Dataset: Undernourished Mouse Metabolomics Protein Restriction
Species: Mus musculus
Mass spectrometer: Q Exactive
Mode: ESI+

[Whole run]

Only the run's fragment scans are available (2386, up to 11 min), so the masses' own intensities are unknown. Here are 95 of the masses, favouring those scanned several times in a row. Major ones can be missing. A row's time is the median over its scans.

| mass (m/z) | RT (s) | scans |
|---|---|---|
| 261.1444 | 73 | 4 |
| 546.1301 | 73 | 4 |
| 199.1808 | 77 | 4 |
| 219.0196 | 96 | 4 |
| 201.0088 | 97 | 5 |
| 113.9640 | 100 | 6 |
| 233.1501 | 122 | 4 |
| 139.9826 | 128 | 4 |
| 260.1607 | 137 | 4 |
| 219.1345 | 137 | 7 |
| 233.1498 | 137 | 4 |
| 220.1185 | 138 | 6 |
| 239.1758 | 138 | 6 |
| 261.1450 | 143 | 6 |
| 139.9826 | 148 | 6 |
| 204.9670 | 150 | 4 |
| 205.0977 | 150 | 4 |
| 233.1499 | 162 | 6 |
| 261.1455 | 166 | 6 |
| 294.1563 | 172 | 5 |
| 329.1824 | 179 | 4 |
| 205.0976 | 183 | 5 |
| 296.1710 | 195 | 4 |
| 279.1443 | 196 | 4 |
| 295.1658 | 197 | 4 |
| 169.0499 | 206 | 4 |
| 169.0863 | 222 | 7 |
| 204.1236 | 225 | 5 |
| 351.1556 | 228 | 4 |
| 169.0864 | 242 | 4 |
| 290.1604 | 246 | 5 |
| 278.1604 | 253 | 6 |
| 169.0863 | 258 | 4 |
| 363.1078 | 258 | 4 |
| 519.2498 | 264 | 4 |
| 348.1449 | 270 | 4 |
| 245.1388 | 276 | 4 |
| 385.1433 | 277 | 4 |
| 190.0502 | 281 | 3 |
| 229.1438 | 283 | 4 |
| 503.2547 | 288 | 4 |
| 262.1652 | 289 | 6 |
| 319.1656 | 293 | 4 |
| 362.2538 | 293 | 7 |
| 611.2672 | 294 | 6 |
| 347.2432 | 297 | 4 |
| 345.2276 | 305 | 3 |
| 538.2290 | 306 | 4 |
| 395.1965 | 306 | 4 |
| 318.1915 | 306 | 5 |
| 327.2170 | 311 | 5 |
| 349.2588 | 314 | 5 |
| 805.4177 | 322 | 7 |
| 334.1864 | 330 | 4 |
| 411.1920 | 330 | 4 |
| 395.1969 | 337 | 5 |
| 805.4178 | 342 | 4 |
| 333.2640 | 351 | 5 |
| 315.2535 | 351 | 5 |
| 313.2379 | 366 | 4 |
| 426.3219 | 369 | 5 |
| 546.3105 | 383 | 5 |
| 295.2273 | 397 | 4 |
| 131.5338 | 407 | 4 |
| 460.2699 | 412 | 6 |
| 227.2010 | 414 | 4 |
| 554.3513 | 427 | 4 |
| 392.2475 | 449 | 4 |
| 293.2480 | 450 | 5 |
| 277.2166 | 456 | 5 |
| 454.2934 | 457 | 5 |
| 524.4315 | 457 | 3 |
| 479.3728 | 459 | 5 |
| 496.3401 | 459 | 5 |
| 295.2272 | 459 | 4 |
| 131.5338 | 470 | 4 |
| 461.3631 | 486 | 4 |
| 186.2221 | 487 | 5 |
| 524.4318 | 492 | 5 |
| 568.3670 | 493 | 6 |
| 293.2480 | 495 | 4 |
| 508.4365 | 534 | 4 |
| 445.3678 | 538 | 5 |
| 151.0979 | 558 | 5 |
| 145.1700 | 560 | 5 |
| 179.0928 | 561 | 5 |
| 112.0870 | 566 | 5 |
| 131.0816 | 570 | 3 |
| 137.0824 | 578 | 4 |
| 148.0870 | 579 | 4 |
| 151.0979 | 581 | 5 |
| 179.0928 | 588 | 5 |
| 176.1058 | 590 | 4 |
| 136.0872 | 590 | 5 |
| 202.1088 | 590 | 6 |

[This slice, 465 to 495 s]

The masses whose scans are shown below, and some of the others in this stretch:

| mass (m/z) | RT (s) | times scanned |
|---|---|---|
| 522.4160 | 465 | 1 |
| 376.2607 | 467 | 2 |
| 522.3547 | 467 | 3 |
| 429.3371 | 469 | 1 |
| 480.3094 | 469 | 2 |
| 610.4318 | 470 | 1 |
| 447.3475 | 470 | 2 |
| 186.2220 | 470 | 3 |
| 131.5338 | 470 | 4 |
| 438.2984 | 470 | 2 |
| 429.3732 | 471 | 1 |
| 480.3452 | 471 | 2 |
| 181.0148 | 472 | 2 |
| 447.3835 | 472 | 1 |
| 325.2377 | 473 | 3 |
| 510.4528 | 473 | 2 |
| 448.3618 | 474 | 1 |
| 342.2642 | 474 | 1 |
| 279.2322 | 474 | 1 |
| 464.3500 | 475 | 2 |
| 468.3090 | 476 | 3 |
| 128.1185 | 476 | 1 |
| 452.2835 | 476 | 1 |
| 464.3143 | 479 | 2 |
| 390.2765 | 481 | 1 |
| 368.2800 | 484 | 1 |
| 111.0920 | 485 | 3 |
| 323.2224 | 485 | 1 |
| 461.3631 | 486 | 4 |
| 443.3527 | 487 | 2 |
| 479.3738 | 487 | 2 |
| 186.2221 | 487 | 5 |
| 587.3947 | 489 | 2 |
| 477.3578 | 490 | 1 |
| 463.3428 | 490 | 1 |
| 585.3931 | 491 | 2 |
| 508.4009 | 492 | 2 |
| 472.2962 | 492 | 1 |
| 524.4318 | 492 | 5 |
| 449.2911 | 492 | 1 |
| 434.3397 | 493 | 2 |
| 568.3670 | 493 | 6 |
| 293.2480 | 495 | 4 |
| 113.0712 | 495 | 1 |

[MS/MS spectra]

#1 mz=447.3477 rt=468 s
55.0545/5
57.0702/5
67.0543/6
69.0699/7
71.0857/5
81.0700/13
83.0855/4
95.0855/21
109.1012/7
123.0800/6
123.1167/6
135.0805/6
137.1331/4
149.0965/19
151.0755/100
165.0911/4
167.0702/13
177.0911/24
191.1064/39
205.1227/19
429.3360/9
Ion formula C28H47O4+; adduct and structure open. Class: Prenol lipids.
Peak assignments: 429.3360 C28H45O3+ (H2O lost); 205.1227 C13H17O2+; 191.1064 C12H15O2+; 177.0911 C11H13O2+; 167.0702 C9H11O3+; 165.0911 C10H13O2+; 151.0755 C9H11O2+; 149.0965 C10H13O+; 137.1331 C10H17+; 135.0805 C9H11O+; 123.1167 C9H15+; 123.0800 C8H11O+; 109.1012 C8H13+; 95.0855 C7H11+; 83.0855 C6H11+; 81.0700 C6H9+; 71.0857 C5H11+; 69.0699 C5H9+; 67.0543 C5H7+; 57.0702 C4H9+; 55.0545 C4H7+

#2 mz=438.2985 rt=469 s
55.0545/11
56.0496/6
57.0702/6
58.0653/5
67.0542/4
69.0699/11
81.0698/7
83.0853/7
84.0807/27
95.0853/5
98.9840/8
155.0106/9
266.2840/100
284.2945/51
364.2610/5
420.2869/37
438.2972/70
[M+H]+ of C21H44NO6P. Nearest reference: LPE O-16:1; the fit is partial. Class: ether lysophosphatidylethanolamine.
Peak assignments: 438.2972 precursor; 420.2869 C21H43NO5P+ (H2O lost); 364.2610 C18H39NO4P+ (C3H6O2 lost); 284.2945 C18H38NO+ (C3H7O5P lost); 266.2840 C18H36N+ (C3H9O6P lost); 155.0106 C3H8O5P+; 98.9840 H4O4P+; 95.0853 C7H11+; 84.0807 C5H10N+; 83.0853 C6H11+; 81.0698 C6H9+

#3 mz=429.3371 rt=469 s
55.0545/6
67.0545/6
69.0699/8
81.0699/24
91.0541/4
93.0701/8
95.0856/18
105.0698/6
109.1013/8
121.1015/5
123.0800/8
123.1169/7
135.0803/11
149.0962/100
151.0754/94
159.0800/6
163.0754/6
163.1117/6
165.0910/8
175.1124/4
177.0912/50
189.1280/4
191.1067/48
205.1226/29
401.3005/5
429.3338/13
Ion formula C28H45O3+; adduct and structure open. Class: Prenol lipids.
Peak assignments: 429.3338 precursor; 205.1226 C13H17O2+; 191.1067 C12H15O2+; 189.1280 C13H17O+; 177.0912 C11H13O2+; 175.1124 C12H15O+; 165.0910 C10H13O2+; 163.1117 C11H15O+; 163.0754 C10H11O2+; 159.0800 C11H11O+; 151.0754 C9H11O2+; 149.0962 C10H13O+; 135.0803 C9H11O+; 123.1169 C9H15+; 123.0800 C8H11O+; 121.1015 C9H13+; 109.1013 C8H13+; 105.0698 C8H9+; 95.0856 C7H11+; 93.0701 C7H9+; 91.0541 C7H7+; 81.0699 C6H9+; 69.0699 C5H9+; 67.0545 C5H7+; 55.0545 C4H7+

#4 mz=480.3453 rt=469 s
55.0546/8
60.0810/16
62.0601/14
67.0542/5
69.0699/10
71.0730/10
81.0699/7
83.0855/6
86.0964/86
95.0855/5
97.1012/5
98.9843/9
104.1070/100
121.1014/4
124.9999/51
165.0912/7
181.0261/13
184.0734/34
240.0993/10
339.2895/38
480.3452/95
[M+H]+ of C24H50NO6P. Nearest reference: LPC O-16:1; the fit is partial. The chain is known only by its carbons and double bonds. Belongs to ether lysophosphatidylcholine.
Peak assignments: 480.3452 precursor; 339.2895 C21H39O3+; 240.0993 C8H19NO5P+; 184.0734 C5H15NO4P+; 181.0261 C5H10O5P+; 165.0912 C10H13O2+; 124.9999 C2H6O4P+; 104.1070 C5H14NO+; 98.9843 H4O4P+; 97.1012 C7H13+; 95.0855 C7H11+; 86.0964 C5H12N+; 83.0855 C6H11+; 81.0699 C6H9+; 69.0699 C5H9+; 60.0810 C3H10N+

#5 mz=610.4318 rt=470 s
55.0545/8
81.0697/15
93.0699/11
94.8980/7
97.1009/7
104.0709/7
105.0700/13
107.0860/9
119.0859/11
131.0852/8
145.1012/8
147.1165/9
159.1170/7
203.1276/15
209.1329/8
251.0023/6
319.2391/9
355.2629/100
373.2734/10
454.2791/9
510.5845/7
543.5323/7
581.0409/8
Fragments with one fitting formula: 159.1170 C12H15+, 147.1165 C11H15+, 145.1012 C11H13+, 131.0852 C10H11+, 119.0859 C9H11+, 107.0860 C8H11+, 105.0700 C8H9+, 104.0709 C4H10NO2+, 97.1009 C7H13+, 93.0699 C7H9+, 81.0697 C6H9+, 55.0545 C4H7+.

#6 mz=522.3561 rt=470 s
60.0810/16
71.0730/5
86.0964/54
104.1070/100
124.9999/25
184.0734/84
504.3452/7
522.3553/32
lysophosphatidylcholine; LPC 18:1; C26H52NO7P; [M+H]+. The chain is known only by its carbons and double bonds.
Peak assignments: 522.3553 precursor; 504.3452 C26H51NO6P+ (H2O lost); 184.0734 C5H15NO4P+; 124.9999 C2H6O4P+; 104.1070 C5H14NO+; 86.0964 C5H12N+; 60.0810 C3H10N+

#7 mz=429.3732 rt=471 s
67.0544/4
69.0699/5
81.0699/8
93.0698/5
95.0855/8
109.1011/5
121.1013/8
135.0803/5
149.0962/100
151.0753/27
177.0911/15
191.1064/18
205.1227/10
Ion formula C29H49O2+; adduct and structure open. Class: Prenol lipids.
Peak assignments: 205.1227 C13H17O2+; 191.1064 C12H15O2+; 177.0911 C11H13O2+; 151.0753 C9H11O2+; 149.0962 C10H13O+; 135.0803 C9H11O+; 121.1013 C9H13+; 109.1011 C8H13+; 95.0855 C7H11+; 93.0698 C7H9+; 81.0699 C6H9+; 69.0699 C5H9+; 67.0544 C5H7+

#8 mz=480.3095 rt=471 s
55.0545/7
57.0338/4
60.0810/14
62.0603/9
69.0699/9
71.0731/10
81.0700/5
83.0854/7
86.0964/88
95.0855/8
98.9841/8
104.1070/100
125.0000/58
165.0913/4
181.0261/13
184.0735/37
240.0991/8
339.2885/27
Ion formula C23H47NO7P+; adduct and structure open. Class: Glycerophospholipids.
Peak assignments: 339.2885 C21H39O3+ (C2H8NO4P lost); 240.0991 C8H19NO5P+; 184.0735 C5H15NO4P+; 181.0261 C5H10O5P+; 165.0913 C10H13O2+; 125.0000 C2H6O4P+; 104.1070 C5H14NO+; 98.9841 H4O4P+; 95.0855 C7H11+; 86.0964 C5H12N+; 83.0854 C6H11+; 81.0700 C6H9+; 69.0699 C5H9+; 62.0603 C2H8NO+; 60.0810 C3H10N+; 57.0338 C3H5O+; 55.0545 C4H7+

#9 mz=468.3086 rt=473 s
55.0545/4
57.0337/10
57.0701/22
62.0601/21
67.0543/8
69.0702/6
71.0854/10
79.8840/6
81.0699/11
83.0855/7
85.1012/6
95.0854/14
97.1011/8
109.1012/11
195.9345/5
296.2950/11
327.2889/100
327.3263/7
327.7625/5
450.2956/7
LPE 17:0, C22H46NO7P, [M+H]+; lysophosphatidylethanolamine by its class-specific fragments.
Peak assignments: 327.3263 C21H43O2+ (CH4NO5P lost); 327.2889 C20H39O3+ (C2H8NO4P lost); 296.2950 C19H38NO+ (C3H9O6P lost); 109.1012 C8H13+; 97.1011 C7H13+; 95.0854 C7H11+; 85.1012 C6H13+; 83.0855 C6H11+; 81.0699 C6H9+; 71.0854 C5H11+; 69.0702 C5H9+; 67.0543 C5H7+; 62.0601 C2H8NO+; 57.0701 C4H9+; 57.0337 C3H5O+; 55.0545 C4H7+

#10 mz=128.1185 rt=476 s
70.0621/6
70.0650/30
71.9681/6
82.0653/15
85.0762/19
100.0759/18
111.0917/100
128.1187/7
C6H14N3+; most likely C6H13N3 as [M+H]+. No structure assigned.
Peak assignments: 128.1187 precursor; 111.0917 C6H11N2+ (NH3 lost); 85.0762 C4H9N2+ (C2H5N lost); 82.0653 C5H8N+ (CH6N2 lost); 70.0650 C4H8N+ (C2H6N2 lost)
Candidates for C6H13N3 [M+H]+, with the chance of each: 2-(2-methyl-4,5-dihydroimidazol-1-yl)ethanamine, CC1=NCCN1CCN: 0.06; (2-methyl-1,4,5,6-tetrahydropyrimidin-6-yl)methanamine, CC1=NCCC(CN)N1: 0.05; not listed: 0.89

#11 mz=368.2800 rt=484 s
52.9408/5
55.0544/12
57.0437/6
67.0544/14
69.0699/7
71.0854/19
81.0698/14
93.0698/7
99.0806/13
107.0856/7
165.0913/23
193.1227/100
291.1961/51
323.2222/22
Tentative composition C21H38NO4+.
Peak assignments: 323.2222 C19H31O4+ (C2H7N lost); 291.1961 C18H27O3+; 193.1227 C12H17O2+ (C9H21NO2 lost); 165.0913 C10H13O2+; 107.0856 C8H11+; 99.0806 C6H11O+; 93.0698 C7H9+; 81.0698 C6H9+; 71.0854 C5H11+; 69.0699 C5H9+; 67.0544 C5H7+; 55.0544 C4H7+

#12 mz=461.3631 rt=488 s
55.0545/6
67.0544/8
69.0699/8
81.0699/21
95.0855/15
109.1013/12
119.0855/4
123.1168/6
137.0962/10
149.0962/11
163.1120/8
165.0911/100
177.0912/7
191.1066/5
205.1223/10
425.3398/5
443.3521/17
Ion formula C29H49O4+; adduct and structure open. Class: Prenol lipids.
Peak assignments: 443.3521 C29H47O3+ (H2O lost); 205.1223 C13H17O2+; 191.1066 C12H15O2+; 177.0912 C11H13O2+; 165.0911 C10H13O2+; 163.1120 C11H15O+; 149.0962 C10H13O+; 137.0962 C9H13O+; 123.1168 C9H15+; 119.0855 C9H11+; 109.1013 C8H13+; 95.0855 C7H11+; 81.0699 C6H9+; 69.0699 C5H9+; 67.0544 C5H7+; 55.0545 C4H7+

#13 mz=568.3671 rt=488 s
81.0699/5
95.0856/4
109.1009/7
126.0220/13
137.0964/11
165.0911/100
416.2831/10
C31H54NO6S+; most likely C31H53NO6S as [M+H]+. No structure assigned. Class: Prenol lipids.
Peak assignments: 416.2831 C22H42NO4S+ (C9H12O2 lost); 165.0911 C10H13O2+; 137.0964 C9H13O+; 126.0220 C2H8NO3S+; 109.1009 C8H13+; 95.0856 C7H11+; 81.0699 C6H9+
Candidates for C31H53NO6S [M+H]+, with the chance of each: Cc1c(C)c2c(c(C)c1O)CCC(C)(CCCC(C)CCCC(C)CCCC(C)C(=O)NCCS(=O)(=O)O)O2 (in silico): 0.19; not listed: 0.81

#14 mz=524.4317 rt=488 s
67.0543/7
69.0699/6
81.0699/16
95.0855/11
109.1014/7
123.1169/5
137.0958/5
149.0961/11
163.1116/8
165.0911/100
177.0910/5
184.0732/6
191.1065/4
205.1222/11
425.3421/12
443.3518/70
Ion formula C31H58NO5+; adduct and structure open. Class: Prenol lipids.
Peak assignments: 443.3518 C29H47O3+; 425.3421 C29H45O2+; 205.1222 C13H17O2+; 191.1065 C12H15O2+; 177.0910 C11H13O2+; 165.0911 C10H13O2+; 163.1116 C11H15O+; 149.0961 C10H13O+; 137.0958 C9H13O+; 123.1169 C9H15+; 109.1014 C8H13+; 95.0855 C7H11+; 81.0699 C6H9+; 69.0699 C5H9+; 67.0543 C5H7+

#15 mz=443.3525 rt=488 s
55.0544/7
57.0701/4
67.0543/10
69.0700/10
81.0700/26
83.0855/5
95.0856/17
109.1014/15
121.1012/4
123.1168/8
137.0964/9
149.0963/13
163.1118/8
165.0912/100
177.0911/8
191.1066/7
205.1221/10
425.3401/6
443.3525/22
Ion formula C29H47O3+; adduct and structure open. Class: Prenol lipids.
Peak assignments: 443.3525 precursor; 425.3401 C29H45O2+ (H2O lost); 205.1221 C13H17O2+; 191.1066 C12H15O2+; 177.0911 C11H13O2+; 165.0912 C10H13O2+; 163.1118 C11H15O+; 149.0963 C10H13O+; 137.0964 C9H13O+; 123.1168 C9H15+; 121.1012 C9H13+; 109.1014 C8H13+; 95.0856 C7H11+; 83.0855 C6H11+; 81.0700 C6H9+; 69.0700 C5H9+; 67.0543 C5H7+; 57.0701 C4H9+; 55.0544 C4H7+

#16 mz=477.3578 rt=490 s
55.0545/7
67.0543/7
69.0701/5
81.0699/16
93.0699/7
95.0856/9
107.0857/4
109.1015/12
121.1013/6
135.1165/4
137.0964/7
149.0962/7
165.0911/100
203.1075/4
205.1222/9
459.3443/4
Ion formula C29H49O5+; adduct and structure open. Class: Prenol lipids.
Peak assignments: 205.1222 C13H17O2+; 203.1075 C13H15O2+; 165.0911 C10H13O2+; 149.0962 C10H13O+; 137.0964 C9H13O+; 135.1165 C10H15+; 121.1013 C9H13+; 109.1015 C8H13+; 107.0857 C8H11+; 95.0856 C7H11+; 93.0699 C7H9+; 81.0699 C6H9+; 69.0701 C5H9+; 67.0543 C5H7+; 55.0545 C4H7+

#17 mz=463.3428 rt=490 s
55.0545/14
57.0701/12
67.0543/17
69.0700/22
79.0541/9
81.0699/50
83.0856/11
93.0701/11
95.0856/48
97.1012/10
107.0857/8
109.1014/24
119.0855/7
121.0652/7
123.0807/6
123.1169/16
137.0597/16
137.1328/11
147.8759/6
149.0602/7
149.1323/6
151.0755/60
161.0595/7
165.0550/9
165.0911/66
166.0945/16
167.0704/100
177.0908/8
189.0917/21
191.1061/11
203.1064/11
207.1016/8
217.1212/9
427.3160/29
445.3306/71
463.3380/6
Ion formula C28H47O5+; adduct and structure open. Class: Prenol lipids.
Peak assignments: 463.3380 precursor; 445.3306 C28H45O4+ (H2O lost); 207.1016 C12H15O3+; 203.1064 C13H15O2+; 191.1061 C12H15O2+; 189.0917 C12H13O2+; 177.0908 C11H13O2+; 167.0704 C9H11O3+; 165.0911 C10H13O2+; 165.0550 C9H9O3+; 161.0595 C10H9O2+; 151.0755 C9H11O2+; 149.1323 C11H17+; 149.0602 C9H9O2+; 137.1328 C10H17+; 137.0597 C8H9O2+; 123.1169 C9H15+; 123.0807 C8H11O+; 121.0652 C8H9O+; 119.0855 C9H11+; 109.1014 C8H13+; 107.0857 C8H11+; 97.1012 C7H13+; 95.0856 C7H11+; 93.0701 C7H9+; 83.0856 C6H11+; 81.0699 C6H9+; 79.0541 C6H7+; 69.0700 C5H9+; 67.0543 C5H7+; 57.0701 C4H9+; 55.0545 C4H7+

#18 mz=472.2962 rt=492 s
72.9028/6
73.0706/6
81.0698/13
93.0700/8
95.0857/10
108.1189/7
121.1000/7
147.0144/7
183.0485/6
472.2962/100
Tentative composition C30H38N3O2+.

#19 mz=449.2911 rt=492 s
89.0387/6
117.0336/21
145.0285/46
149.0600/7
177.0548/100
C26H41O6+; most likely C26H40O6 as [M+H]+. No structure assigned. Class: Cinnamic acids and derivatives.
Peak assignments: 177.0548 C10H9O3+; 149.0600 C9H9O2+; 145.0285 C9H5O2+; 117.0336 C8H5O+; 89.0387 C7H5+
Candidates for C26H40O6 [M+H]+, with the chance of each: 16-feruloyloxypalmitic acid, COc1cc(C=CC(=O)OCCCCCCCCCCCCCCCC(=O)O)ccc1O: 0.48; COC(=O)CCCCCCCCCCCCCCOC(=O)C=Cc1ccc(O)c(OC)c1 (in silico): 0.03; not listed: 0.49

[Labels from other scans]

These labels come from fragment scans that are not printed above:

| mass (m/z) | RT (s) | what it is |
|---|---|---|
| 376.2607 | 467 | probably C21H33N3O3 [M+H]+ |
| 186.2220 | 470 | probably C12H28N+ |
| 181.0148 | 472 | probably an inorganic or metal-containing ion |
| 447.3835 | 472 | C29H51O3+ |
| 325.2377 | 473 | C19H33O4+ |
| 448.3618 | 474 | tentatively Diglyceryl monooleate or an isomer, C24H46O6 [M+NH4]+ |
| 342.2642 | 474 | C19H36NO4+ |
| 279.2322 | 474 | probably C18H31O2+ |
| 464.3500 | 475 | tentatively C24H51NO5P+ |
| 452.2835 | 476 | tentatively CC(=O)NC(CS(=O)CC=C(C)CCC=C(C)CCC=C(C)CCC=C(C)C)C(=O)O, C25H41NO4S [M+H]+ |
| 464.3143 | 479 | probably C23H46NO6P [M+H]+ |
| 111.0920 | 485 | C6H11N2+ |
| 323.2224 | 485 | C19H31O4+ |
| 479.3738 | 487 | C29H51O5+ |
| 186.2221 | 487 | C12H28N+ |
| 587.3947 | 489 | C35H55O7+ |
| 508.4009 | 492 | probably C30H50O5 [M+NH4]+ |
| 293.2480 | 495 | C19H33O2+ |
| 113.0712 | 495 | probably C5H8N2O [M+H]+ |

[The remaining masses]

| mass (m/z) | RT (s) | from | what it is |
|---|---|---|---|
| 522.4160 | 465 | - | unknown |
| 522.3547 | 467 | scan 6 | LPC 18:1, C26H52NO7P [M+H]+ |
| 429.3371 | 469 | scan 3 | C28H45O3+ |
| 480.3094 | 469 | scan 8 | C23H47NO7P+ |
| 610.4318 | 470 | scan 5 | unknown |
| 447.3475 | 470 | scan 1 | C28H47O4+ |
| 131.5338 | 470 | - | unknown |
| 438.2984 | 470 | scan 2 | tentatively LPE O-16:1 or an isomer, C21H44NO6P [M+H]+ |
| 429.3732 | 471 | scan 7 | C29H49O2+ |
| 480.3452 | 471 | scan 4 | tentatively LPC O-16:1 or an isomer, C24H50NO6P [M+H]+ |
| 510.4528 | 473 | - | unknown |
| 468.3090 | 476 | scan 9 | LPE 17:0, C22H46NO7P [M+H]+ |
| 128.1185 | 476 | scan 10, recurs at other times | probably C6H13N3 [M+H]+ (perhaps background, or a peak's tail) |
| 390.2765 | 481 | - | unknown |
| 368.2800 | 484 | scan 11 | tentatively C21H38NO4+ |
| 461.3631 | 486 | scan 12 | C29H49O4+ |
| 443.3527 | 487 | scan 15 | C29H47O3+ |
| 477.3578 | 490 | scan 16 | C29H49O5+ |
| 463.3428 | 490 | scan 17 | C28H47O5+ |
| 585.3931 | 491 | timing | probably [M+NH4]+ of the molecule that gives 568.3670 (C31H53NO6S) |
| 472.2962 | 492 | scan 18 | tentatively C30H38N3O2+ |
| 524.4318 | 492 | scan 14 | C31H58NO5+ |
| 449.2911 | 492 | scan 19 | probably C26H40O6 [M+H]+ |
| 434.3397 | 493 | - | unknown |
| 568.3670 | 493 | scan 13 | probably C31H53NO6S [M+H]+ |

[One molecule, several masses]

- At 493 s, 2 masses probably come from one molecule, C31H53NO6S: 568.3670 [M+H]+ and 585.3931 [M+NH4]+.